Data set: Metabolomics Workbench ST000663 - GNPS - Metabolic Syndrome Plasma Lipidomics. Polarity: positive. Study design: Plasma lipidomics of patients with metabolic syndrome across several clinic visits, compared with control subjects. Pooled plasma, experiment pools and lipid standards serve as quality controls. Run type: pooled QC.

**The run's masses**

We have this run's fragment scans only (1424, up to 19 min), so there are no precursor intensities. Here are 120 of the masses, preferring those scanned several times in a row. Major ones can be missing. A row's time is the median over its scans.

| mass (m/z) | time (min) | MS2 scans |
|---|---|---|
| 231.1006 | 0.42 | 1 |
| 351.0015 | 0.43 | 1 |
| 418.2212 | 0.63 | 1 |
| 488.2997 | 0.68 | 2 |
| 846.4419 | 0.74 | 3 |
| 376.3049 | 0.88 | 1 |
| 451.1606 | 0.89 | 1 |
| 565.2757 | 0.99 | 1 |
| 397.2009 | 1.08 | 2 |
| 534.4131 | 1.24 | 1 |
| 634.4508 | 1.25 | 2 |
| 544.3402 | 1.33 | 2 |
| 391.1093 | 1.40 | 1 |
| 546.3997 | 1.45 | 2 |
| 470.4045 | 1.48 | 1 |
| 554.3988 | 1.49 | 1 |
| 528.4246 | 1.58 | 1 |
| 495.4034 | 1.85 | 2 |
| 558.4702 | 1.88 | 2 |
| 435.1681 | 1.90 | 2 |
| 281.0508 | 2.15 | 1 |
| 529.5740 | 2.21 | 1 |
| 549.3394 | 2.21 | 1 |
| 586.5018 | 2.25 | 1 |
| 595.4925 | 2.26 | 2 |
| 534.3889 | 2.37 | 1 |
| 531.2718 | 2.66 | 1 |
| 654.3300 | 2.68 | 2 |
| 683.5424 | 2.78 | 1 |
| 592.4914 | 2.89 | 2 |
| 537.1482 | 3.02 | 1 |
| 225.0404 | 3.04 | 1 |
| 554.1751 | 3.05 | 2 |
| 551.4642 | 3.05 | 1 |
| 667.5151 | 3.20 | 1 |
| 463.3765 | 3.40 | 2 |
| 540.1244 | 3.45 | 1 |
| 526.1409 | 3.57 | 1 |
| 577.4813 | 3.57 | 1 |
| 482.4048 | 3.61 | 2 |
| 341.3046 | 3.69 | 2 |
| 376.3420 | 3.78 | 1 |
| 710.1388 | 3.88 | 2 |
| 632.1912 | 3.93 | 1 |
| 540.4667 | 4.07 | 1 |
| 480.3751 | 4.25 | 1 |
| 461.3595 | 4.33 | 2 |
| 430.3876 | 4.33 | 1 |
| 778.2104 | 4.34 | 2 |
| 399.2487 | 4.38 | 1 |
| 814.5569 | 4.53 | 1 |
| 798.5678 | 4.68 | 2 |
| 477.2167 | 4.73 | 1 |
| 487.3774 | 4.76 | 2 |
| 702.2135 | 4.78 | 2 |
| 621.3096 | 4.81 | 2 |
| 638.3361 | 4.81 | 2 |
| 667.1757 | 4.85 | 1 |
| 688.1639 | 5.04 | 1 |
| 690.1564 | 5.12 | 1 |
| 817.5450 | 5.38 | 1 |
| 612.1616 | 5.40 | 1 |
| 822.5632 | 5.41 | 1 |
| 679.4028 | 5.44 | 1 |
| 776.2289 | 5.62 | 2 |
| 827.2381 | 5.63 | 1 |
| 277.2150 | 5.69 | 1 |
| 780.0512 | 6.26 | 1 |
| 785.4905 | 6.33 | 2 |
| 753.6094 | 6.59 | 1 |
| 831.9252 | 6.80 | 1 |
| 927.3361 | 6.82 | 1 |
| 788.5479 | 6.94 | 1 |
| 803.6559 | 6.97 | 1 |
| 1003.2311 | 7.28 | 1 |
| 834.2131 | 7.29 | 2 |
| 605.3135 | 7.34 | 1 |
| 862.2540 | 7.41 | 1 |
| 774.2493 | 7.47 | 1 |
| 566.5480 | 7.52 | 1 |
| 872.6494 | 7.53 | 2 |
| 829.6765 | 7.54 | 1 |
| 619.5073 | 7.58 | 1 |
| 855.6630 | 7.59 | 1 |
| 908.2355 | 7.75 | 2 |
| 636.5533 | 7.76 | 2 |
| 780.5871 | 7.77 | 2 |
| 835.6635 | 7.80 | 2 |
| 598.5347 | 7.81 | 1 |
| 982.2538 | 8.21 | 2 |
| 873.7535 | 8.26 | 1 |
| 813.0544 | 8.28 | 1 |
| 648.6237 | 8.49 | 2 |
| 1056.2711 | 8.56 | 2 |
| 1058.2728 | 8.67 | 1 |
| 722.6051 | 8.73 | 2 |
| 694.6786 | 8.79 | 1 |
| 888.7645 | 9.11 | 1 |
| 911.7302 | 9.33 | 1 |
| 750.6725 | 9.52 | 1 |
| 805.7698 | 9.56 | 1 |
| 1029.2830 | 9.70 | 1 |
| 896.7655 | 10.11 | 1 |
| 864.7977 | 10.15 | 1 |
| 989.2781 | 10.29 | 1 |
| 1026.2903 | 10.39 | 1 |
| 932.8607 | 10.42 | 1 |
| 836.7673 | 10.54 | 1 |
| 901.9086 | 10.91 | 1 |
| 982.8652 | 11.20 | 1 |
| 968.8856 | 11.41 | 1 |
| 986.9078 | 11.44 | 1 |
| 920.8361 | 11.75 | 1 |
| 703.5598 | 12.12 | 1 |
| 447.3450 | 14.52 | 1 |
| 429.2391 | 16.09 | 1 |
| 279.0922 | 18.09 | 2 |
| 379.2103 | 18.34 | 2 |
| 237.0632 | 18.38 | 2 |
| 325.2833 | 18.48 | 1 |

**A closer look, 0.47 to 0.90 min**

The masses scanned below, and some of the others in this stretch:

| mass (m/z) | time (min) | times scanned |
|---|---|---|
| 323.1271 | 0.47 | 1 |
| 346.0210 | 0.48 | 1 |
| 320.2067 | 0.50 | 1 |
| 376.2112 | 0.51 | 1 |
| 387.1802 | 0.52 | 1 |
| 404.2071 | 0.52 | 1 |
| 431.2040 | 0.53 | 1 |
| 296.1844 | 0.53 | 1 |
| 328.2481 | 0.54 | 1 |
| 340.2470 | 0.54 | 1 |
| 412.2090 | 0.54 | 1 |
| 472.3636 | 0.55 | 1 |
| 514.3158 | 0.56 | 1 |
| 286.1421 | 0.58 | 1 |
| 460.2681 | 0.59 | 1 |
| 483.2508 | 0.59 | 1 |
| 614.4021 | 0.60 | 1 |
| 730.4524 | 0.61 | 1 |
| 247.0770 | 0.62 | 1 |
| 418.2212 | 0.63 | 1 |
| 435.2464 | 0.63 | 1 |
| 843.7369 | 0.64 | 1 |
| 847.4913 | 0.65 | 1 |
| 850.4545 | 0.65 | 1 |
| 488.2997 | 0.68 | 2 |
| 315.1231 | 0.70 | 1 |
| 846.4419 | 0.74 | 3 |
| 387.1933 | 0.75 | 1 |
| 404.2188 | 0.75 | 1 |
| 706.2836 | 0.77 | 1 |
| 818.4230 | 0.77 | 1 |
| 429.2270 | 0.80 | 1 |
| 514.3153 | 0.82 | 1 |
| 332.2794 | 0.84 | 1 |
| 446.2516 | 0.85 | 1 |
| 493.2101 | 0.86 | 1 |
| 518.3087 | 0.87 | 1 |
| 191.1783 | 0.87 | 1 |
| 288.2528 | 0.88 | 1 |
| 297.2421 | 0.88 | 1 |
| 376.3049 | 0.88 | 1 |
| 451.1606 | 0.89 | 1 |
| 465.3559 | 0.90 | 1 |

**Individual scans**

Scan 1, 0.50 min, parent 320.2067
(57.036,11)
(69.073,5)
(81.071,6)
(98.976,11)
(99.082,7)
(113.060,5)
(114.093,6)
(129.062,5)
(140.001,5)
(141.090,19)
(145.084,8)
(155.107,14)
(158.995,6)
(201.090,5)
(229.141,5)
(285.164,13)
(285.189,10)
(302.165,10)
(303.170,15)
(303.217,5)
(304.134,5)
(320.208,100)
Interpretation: Best ion formula, uncertain: C15H30NO6+. A better scan would help confirm this.

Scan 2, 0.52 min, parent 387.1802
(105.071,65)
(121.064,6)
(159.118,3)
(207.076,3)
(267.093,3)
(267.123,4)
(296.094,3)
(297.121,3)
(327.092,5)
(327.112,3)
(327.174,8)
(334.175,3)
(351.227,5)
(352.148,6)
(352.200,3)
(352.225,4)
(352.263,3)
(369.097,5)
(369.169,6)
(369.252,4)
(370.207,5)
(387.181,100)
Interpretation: Best ion formula, uncertain: C22H27O6+. (p = 0.61).
Possible structures for C22H26O6 [M+H]+ (probability): 40% Cc1ccc(C2OC3COC(c4ccc(C)cc4)OC3C(C(O)CO)O2)cc1; 4% Cc1ccc(C2OC3COC(c4ccccc4C)OC3C(C(O)CO)O2)cc1; 56% not listed
Annotated peaks: 387.181 C22H27O6+ (precursor); 369.169 C22H25O5+ (H2O lost); 267.123 C14H19O5+; 121.064 C8H9O+; 105.071 C8H9+

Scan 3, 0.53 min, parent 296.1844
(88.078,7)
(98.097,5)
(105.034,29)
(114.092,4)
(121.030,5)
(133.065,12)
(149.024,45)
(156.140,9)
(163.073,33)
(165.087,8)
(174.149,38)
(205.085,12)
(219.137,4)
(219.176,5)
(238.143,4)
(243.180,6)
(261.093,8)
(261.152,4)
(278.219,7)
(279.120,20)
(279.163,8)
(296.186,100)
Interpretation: Composition C16H26NO4+; not identified further. (p = 0.97). Class: Benzene and substituted derivatives.
Annotated peaks: 296.186 C16H26NO4+ (precursor); 238.143 C13H20NO3+ (C3H6O lost); 219.137 C14H19O2+ (C2H7NO2 lost); 174.149 C9H20NO2+; 156.140 C9H18NO+; 149.024 C8H5O3+; 133.065 C9H9O+; 121.030 C7H5O2+; 114.092 C6H12NO+; 105.034 C7H5O+; 98.097 C6H12N+

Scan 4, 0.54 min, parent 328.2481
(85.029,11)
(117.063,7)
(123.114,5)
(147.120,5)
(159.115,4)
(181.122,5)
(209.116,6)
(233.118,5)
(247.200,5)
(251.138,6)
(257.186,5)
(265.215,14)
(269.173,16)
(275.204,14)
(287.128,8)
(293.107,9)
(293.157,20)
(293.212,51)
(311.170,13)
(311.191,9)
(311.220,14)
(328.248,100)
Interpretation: Best ion formula, uncertain: C18H34NO4+.

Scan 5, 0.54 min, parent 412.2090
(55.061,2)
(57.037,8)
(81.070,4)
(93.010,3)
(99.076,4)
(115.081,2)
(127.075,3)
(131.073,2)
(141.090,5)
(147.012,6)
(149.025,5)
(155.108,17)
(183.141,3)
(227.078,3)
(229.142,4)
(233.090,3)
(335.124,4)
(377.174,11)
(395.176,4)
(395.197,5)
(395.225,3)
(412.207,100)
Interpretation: Best ion formula, uncertain: C17H35NO8P+. A better scan would help confirm this.

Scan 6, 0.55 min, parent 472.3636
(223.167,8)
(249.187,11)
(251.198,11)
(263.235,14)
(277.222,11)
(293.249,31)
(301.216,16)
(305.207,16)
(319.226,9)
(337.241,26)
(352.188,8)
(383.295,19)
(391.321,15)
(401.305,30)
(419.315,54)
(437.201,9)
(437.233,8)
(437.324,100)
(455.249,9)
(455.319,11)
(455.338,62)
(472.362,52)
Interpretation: Best ion formula, uncertain: C26H50NO6+. A better scan would help confirm this. (p = 0.68).
Annotated peaks: 472.362 C26H50NO6+ (precursor); 455.338 C26H47O6+ (NH3 lost); 437.324 C26H45O5+ (H2O + NH3 lost); 419.315 C26H43O4+ (2 H2O + NH3 lost); 401.305 C26H41O3+; 391.321 C25H43O3+; 383.295 C26H39O2+; 293.249 C19H33O2+; 249.187 C16H25O2+

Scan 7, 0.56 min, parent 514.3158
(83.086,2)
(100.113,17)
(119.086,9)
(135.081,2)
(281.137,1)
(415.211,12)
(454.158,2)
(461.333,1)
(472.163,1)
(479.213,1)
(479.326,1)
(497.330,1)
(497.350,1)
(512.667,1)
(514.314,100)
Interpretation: By mass alone: 119.086 C9H11+, 100.113 C6H14N+, 83.086 C6H11+. Candidate ion formulas, none certain: C30H44NO6+ 0.31. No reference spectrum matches.

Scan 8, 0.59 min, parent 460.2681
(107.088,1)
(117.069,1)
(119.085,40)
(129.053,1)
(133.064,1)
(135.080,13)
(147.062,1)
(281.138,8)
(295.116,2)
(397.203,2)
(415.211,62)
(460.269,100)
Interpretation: Best ion formula, uncertain: C26H38NO6+. (p = 0.59).
Annotated peaks: 460.269 C26H38NO6+ (precursor); 415.211 C24H31O6+ (C2H7N lost); 281.138 C15H21O5+; 135.080 C9H11O+; 119.085 C9H11+

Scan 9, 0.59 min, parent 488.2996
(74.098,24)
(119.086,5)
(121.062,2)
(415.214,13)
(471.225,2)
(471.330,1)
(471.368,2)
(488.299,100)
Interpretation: By mass alone: 119.086 C9H11+, 74.098 C4H12N+. Candidate ion formulas, none certain: C28H42NO6+ 0.38. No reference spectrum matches.

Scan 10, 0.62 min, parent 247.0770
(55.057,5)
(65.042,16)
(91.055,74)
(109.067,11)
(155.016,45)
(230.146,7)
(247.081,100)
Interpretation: Likely 1-methyl-4-(4-methylphenyl)sulfonylbenzene, Cc1ccc(S(=O)(=O)c2ccc(C)cc2)cc1 (C14H14O2S, [M+H]+). (p = 0.78). Class: Benzene and substituted derivatives.
Possible structures for C14H14O2S [M+H]+ (probability): 78% 1-methyl-4-(4-methylphenyl)sulfonylbenzene, Cc1ccc(S(=O)(=O)c2ccc(C)cc2)cc1; 22% not listed
Annotated peaks: 247.081 C14H15O2S+ (precursor); 155.016 C7H7O2S+ (C7H8 lost); 91.055 C7H7+

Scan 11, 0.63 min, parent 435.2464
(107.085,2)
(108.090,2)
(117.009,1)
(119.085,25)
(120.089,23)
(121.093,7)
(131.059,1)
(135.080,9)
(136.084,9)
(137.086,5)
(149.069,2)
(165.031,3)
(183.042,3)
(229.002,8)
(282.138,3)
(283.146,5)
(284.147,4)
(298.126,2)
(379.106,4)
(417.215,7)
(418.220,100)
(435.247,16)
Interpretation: Losses from the precursor: NH3 to 418.220. By mass alone: 119.085 C9H11+. Formula: undetermined. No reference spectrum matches.

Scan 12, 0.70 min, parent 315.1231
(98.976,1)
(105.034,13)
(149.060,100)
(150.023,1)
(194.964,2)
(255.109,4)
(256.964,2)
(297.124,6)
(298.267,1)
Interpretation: Likely Diethylene glycol dibenzoate, O=C(OCCOCCOC(=O)c1ccccc1)c1ccccc1 (C18H18O5, [M+H]+). (p = 0.88). Class: Benzene and substituted derivatives.
Possible structures for C18H18O5 [M+H]+ (probability): 88% Diethylene glycol dibenzoate, O=C(OCCOCCOC(=O)c1ccccc1)c1ccccc1; 12% not listed
Annotated peaks: 149.060 C9H9O2+; 105.034 C7H5O+ benzoyl

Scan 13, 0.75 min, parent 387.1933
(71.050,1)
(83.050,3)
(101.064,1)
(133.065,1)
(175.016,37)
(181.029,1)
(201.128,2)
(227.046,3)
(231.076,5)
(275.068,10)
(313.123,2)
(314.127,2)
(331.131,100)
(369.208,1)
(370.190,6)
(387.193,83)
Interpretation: Best ion formula, uncertain: C21H27N2O5+. A better scan would help confirm this. (p = 0.67).
Annotated peaks: 387.193 C21H27N2O5+ (precursor); 331.131 C17H19N2O5+ (C4H8 lost); 275.068 C13H11N2O5+; 231.076 C12H11N2O3+

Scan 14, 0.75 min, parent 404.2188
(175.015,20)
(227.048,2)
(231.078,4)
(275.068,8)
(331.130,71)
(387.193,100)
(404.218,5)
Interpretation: Reads as metal adduct ion. (p = 0.57)

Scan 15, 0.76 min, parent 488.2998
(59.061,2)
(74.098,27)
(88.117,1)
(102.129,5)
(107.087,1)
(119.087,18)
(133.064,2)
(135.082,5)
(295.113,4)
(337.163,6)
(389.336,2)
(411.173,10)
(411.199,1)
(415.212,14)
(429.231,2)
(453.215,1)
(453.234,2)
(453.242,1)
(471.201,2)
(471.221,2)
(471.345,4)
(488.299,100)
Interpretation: By mass alone: 119.087 C9H11+, 59.061 C2H7N2+. Formula: undetermined. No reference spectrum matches.

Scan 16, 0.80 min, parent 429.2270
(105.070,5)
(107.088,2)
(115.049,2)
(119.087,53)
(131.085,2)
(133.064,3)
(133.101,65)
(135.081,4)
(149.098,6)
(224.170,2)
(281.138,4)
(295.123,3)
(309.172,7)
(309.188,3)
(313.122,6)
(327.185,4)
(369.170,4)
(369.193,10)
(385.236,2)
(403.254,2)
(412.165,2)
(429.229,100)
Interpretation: Composition C25H33O6+; not identified further. (p = 0.99).
Annotated peaks: 429.229 C25H33O6+ (precursor); 369.170 C22H25O5+ (C3H8O lost); 313.122 C22H17O2+; 309.172 C17H25O5+; 281.138 C15H21O5+; 135.081 C9H11O+; 133.101 C10H13+; 119.087 C9H11+; 105.070 C8H9+

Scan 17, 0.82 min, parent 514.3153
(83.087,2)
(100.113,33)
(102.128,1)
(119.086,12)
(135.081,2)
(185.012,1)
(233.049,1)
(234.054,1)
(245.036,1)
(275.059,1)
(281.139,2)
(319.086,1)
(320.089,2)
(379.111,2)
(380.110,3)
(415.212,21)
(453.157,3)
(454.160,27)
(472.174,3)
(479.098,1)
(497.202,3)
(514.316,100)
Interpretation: By mass alone: 135.081 C9H11O+, 119.086 C9H11+, 100.113 C6H14N+. Formula: undetermined. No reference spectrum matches.

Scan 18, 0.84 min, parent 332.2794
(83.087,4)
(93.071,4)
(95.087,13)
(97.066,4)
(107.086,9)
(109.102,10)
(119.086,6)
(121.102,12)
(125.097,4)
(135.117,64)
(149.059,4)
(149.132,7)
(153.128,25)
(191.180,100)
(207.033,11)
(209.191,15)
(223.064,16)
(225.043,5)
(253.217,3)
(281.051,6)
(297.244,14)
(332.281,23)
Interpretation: C18H38NO4+; most likely C18H34O4 as [M+NH4]+. No structure assigned.

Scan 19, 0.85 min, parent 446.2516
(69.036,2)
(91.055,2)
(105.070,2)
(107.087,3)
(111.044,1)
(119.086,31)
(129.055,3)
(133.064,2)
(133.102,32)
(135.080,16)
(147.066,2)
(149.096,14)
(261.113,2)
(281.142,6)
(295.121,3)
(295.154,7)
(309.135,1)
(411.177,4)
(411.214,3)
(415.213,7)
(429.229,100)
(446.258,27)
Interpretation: C25H36NO6+; most likely C25H32O6 as [M+NH4]+. No structure assigned. A better scan would help confirm this. (p = 0.76).
Possible structures for C25H32O6 [M+NH4]+ (probability): 11% Cc1ccc(C2OC(C(O)CO)C3OC(c4ccc(C)c(C)c4)OC(C)C3O2)cc1C; 7% Cc1ccc(C2OC3COC(c4ccc(C(C)C)cc4)OC3C(C(O)CO)O2)cc1C; 4% Cc1ccc(C2OCC3OC(c4ccc(C(C)C)cc4)OC(C(O)CO)C3O2)cc1C; 78% not listed
Annotated peaks: 446.258 C25H36NO6+ (precursor); 429.229 C25H33O6+ (NH3 lost); 415.213 C24H31O6+ (CH5N lost); 295.154 C16H23O5+; 149.096 C10H13O+; 135.080 C9H11O+; 133.102 C10H13+; 119.086 C9H11+

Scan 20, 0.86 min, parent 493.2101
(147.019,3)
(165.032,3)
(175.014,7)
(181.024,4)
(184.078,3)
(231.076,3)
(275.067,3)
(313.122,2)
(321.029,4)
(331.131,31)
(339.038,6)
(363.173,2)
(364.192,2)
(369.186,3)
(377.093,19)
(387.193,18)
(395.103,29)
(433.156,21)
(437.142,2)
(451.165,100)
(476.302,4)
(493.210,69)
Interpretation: Best ion formula, uncertain: C22H39O8P2+. This ion alone may not settle the call. (p = 0.72).
Annotated peaks: 493.210 C22H39O8P2+ (precursor); 451.165 C19H33O8P2+ (C3H6 lost); 433.156 C19H31O7P2+ (C3H8O lost); 395.103 C15H25O8P2+ (C7H14 lost); 377.093 C15H23O7P2+; 339.038 C11H17O8P2+

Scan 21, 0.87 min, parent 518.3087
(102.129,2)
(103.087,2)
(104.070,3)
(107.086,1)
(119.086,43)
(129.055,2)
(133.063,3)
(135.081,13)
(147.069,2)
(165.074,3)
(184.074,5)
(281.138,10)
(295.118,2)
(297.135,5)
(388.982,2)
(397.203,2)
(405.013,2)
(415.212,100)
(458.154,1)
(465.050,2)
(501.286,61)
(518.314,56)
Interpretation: Losses from the precursor: NH3 to 501.286. By mass alone: 119.086 C9H11+. Formula: undetermined. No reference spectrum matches.

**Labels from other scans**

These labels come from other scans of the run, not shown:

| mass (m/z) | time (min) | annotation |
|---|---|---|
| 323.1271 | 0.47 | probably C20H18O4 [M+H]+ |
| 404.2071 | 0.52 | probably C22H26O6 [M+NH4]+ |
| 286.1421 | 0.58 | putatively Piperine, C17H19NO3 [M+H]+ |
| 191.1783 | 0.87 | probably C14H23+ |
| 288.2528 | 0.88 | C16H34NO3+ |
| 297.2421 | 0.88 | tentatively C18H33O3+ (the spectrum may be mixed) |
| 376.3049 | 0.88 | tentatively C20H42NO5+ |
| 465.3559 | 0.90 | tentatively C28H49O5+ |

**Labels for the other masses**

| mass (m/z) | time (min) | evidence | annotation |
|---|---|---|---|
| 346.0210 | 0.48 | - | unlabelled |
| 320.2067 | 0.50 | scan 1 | tentatively C15H30NO6+ |
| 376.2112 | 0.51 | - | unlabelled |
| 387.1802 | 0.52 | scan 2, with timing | probably [M+H]+ of the molecule that gives 404.2071 (C22H26O6) |
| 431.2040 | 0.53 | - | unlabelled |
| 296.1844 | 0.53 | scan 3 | C16H26NO4+ |
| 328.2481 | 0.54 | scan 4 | tentatively C18H34NO4+ |
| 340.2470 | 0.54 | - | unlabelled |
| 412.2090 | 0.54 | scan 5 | tentatively C17H35NO8P+ |
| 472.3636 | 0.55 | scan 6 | tentatively C26H50NO6+ |
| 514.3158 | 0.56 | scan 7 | unlabelled |
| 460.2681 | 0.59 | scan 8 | tentatively C26H38NO6+ |
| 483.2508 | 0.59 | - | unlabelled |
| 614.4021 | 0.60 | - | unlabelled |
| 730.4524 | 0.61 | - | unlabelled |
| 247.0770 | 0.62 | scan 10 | likely 1-methyl-4-(4-methylphenyl)sulfonylbenzene, C14H14O2S [M+H]+, usually a lab contaminant |
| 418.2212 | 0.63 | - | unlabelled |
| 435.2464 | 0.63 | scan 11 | unlabelled |
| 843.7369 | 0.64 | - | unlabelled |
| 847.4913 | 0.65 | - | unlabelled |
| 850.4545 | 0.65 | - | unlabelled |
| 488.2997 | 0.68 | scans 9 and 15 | unlabelled |
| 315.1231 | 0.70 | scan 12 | likely Diethylene glycol dibenzoate, C18H18O5 [M+H]+, usually a lab contaminant |
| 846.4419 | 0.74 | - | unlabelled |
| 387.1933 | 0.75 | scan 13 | tentatively C21H27N2O5+ |
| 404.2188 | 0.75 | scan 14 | probably a metal adduct ion |
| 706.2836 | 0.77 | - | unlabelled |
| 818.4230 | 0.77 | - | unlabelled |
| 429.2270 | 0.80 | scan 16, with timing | probably [M+H]+ of the molecule that gives 446.2516 (C25H32O6) |
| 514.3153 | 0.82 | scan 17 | unlabelled |
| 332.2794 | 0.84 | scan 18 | probably C18H34O4 [M+NH4]+ |
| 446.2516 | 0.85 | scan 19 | probably C25H32O6 [M+NH4]+ |
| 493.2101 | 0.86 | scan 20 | tentatively C22H39O8P2+ |
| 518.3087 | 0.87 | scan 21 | unlabelled |
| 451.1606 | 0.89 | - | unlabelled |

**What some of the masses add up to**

- At 0.52 min, 2 masses probably come from one molecule, C22H26O6: 404.2071 [M+NH4]+ and 387.1802 [M+H]+.
- At 0.85 min, 2 masses probably come from one molecule, C25H32O6: 446.2516 [M+NH4]+ and 429.2270 [M+H]+.